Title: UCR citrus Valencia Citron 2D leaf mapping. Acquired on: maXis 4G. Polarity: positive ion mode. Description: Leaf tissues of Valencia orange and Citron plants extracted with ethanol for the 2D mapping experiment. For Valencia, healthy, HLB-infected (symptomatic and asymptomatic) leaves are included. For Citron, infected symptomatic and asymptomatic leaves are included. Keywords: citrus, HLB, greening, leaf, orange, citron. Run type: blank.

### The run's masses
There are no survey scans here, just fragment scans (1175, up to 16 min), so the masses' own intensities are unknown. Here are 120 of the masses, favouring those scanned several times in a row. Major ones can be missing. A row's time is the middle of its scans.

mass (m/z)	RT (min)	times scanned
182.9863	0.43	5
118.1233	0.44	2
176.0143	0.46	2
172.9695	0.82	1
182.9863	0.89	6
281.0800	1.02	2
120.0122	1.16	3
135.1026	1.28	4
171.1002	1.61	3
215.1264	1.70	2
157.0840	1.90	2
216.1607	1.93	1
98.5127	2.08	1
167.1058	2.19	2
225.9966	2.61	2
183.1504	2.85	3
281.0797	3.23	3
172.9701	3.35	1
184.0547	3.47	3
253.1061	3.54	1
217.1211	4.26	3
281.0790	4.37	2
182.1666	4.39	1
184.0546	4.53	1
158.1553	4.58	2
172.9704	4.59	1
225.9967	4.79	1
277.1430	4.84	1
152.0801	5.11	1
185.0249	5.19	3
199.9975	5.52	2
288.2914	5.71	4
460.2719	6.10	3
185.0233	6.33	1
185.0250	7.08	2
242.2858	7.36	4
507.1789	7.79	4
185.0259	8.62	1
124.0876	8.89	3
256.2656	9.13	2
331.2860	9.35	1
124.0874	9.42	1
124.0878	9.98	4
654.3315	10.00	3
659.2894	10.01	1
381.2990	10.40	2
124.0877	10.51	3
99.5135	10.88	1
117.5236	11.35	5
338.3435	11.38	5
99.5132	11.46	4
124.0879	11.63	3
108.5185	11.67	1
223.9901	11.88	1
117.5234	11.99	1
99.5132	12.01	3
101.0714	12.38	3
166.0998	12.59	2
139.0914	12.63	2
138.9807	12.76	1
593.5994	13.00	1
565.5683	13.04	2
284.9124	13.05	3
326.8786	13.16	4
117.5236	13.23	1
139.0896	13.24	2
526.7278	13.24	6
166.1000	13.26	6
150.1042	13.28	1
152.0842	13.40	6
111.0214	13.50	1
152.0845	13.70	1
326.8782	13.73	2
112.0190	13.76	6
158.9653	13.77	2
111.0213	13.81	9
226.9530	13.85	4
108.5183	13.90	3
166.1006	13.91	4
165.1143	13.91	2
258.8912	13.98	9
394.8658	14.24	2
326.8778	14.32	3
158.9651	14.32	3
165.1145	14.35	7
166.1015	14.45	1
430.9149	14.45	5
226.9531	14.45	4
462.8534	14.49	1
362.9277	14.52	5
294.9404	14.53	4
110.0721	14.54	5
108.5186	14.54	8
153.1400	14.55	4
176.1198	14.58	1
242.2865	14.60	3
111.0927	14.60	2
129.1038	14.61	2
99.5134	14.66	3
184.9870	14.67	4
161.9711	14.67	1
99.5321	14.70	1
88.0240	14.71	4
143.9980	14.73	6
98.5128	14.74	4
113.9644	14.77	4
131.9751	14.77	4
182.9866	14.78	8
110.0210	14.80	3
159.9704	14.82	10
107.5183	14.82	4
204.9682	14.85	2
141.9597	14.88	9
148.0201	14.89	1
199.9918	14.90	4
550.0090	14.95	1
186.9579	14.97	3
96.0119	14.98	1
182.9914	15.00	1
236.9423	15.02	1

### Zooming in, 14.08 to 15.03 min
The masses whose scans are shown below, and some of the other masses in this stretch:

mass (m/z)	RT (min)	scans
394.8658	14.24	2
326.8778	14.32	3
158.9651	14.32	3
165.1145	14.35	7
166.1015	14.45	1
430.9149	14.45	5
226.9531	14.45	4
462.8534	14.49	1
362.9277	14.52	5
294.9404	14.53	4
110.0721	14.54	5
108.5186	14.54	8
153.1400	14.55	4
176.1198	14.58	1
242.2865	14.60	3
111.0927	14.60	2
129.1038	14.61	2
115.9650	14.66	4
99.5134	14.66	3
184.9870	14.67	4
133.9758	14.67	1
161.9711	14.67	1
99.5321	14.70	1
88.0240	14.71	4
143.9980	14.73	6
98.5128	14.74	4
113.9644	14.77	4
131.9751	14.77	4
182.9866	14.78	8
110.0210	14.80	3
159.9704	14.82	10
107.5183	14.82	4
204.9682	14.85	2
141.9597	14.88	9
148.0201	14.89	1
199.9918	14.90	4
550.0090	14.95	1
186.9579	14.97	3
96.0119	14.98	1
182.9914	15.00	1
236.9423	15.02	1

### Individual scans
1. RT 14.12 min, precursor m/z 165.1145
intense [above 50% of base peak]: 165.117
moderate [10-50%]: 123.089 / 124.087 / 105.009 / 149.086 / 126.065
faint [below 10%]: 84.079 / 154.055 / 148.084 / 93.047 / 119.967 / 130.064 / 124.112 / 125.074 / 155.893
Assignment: No formula scored well. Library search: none.

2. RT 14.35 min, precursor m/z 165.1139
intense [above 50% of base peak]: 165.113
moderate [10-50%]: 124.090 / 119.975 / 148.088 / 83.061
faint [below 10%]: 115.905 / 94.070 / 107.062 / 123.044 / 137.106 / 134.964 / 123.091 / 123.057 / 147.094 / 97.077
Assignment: The ion is C8H13N4+. This scan alone may not settle the call.

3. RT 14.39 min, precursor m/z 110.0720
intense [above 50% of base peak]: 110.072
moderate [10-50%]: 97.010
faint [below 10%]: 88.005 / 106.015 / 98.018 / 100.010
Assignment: C5H8N3+; most likely C5H7N3 as [M+H]+. No structure assigned.

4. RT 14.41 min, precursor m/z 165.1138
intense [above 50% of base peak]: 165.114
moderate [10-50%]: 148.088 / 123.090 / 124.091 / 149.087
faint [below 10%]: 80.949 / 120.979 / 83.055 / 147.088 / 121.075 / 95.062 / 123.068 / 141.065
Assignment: The ion is C8H13N4+. This scan alone may not settle the call.

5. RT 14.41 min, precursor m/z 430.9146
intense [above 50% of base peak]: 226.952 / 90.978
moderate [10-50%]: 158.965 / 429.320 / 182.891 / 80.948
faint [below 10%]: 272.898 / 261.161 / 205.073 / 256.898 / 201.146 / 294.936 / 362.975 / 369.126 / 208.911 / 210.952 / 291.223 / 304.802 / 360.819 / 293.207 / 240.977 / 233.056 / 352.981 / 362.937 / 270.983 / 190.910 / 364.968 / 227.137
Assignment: Likely salt cluster ion. This scan alone may not settle the call. Estimated probability 0.78.

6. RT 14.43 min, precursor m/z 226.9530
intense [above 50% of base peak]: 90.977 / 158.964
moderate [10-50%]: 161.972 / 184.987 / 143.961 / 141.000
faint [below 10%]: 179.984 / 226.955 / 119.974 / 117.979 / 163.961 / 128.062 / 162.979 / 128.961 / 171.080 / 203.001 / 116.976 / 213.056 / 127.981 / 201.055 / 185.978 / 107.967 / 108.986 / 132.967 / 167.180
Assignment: Likely salt cluster ion. Estimated probability 0.80.

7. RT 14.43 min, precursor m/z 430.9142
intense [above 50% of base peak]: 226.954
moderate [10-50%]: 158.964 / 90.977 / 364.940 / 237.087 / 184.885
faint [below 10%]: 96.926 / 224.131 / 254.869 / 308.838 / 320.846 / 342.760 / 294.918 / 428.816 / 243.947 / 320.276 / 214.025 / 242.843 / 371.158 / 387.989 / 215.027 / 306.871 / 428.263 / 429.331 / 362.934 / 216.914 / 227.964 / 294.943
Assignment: Likely salt cluster ion. This scan alone may not settle the call. Estimated probability 0.77.

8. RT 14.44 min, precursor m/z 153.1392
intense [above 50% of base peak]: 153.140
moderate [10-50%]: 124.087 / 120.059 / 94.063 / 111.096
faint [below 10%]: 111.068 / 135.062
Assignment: Best ion formula, uncertain: C9H17N2+. This scan alone may not settle the call.

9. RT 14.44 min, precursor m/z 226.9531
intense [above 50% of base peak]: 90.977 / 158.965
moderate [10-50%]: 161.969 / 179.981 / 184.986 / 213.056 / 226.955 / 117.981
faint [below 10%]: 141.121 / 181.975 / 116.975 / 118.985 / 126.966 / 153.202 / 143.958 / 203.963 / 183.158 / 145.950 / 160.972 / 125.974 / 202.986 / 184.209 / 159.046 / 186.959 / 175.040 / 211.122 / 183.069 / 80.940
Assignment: Likely salt cluster ion. Estimated probability 0.80.

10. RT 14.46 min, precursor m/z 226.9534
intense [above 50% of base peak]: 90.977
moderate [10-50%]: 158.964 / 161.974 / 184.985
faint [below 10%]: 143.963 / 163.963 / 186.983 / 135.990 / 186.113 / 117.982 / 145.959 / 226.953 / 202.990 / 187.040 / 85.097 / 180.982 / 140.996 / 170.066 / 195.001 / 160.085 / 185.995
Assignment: Likely salt cluster ion. Estimated probability 0.80.

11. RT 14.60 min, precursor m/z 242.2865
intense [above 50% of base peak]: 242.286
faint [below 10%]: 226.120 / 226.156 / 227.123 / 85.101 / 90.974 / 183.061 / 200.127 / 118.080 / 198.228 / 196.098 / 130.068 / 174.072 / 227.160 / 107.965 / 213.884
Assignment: The ion is C16H36N+. This scan alone may not settle the call.

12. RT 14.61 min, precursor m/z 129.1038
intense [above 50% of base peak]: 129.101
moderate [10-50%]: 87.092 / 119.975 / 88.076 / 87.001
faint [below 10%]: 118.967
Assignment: Best ion formula, uncertain: C6H13N2O+. Estimated probability 0.90.
Peaks: 87.092 C4H11N2+ (C2H2O lost); 88.076 C4H10NO+ (C2H3N lost); 129.101 C6H13N2O+ precursor

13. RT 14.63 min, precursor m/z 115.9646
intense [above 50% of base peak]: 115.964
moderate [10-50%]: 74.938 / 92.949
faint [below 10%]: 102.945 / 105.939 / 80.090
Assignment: Probably not a sample metabolite as such: nickel adduct ion, NiC2H4NO+. Estimated probability 0.58.

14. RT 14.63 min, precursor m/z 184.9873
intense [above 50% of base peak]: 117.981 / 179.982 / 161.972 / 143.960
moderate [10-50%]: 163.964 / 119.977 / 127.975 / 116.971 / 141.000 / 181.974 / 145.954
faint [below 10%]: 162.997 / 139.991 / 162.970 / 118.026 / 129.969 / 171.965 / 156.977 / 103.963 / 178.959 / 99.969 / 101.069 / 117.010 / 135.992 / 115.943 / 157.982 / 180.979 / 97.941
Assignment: Likely inorganic or metal-containing ion. Estimated probability 0.80.

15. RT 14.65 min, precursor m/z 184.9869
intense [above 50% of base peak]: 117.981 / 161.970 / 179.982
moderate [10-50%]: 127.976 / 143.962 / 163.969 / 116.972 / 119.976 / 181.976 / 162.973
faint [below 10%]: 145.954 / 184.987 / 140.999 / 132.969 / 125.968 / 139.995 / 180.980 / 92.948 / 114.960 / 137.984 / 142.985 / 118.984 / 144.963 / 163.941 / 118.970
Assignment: Likely inorganic or metal-containing ion. Estimated probability 0.80.

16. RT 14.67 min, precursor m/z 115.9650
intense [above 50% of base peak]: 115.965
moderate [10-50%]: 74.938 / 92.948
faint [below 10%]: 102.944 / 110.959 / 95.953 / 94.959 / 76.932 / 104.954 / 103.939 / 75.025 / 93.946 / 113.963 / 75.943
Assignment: Likely inorganic or metal-containing ion. Estimated probability 0.80.

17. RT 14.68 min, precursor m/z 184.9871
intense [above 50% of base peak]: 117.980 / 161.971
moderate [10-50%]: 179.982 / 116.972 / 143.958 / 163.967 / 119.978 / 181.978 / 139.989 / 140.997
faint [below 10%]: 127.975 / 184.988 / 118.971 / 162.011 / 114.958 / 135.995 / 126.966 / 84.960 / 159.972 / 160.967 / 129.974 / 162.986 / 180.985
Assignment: Likely inorganic or metal-containing ion. Estimated probability 0.80.

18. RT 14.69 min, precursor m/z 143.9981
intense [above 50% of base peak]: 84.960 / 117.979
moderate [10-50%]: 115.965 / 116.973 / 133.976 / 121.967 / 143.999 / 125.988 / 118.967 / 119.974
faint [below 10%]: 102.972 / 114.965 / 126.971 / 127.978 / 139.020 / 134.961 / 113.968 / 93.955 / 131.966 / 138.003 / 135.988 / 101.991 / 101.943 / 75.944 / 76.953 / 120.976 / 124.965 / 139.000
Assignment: Likely inorganic or metal-containing ion. Estimated probability 0.80.

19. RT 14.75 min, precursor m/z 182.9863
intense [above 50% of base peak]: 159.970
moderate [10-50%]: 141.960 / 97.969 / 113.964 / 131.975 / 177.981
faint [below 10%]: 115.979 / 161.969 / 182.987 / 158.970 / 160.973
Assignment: Likely inorganic or metal-containing ion. Estimated probability 0.80.

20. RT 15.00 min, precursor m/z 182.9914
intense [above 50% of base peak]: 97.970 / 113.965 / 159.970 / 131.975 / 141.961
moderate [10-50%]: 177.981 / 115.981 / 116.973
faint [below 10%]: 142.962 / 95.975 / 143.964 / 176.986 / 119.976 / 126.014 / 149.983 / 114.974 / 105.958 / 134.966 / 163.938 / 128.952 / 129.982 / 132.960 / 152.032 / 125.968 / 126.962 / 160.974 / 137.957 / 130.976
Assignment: Likely inorganic or metal-containing ion. Estimated probability 0.80.

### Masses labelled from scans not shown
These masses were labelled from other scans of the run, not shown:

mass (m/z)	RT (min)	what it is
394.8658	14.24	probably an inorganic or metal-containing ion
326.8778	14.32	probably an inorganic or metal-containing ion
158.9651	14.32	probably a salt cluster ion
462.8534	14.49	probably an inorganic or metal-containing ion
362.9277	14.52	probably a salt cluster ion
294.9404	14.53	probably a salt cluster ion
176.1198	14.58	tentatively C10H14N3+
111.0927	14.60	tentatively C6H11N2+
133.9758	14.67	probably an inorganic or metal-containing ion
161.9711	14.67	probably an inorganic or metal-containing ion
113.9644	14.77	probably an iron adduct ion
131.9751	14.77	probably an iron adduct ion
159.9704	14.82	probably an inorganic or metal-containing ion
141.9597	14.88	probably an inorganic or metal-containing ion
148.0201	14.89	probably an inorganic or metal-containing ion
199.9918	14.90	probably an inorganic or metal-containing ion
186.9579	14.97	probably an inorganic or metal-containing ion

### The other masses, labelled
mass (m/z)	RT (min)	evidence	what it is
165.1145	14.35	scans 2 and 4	probably C8H13N4+
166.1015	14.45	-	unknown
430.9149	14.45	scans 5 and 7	probably a salt cluster ion
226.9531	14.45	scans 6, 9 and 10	probably a salt cluster ion
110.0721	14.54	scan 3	probably C5H7N3 [M+H]+
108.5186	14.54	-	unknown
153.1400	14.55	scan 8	tentatively C9H17N2+
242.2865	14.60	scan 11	probably C16H36N+
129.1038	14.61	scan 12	tentatively C6H13N2O+
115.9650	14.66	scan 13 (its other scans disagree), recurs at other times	probably a nickel adduct ion (perhaps background, or a peak's tail)
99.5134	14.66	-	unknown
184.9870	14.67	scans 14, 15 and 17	probably an inorganic or metal-containing ion
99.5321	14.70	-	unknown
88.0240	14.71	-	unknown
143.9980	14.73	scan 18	probably an inorganic or metal-containing ion
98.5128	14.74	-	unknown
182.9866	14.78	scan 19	probably an inorganic or metal-containing ion
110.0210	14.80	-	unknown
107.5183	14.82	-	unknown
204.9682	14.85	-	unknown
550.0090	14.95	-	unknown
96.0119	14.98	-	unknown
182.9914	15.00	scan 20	probably an inorganic or metal-containing ion
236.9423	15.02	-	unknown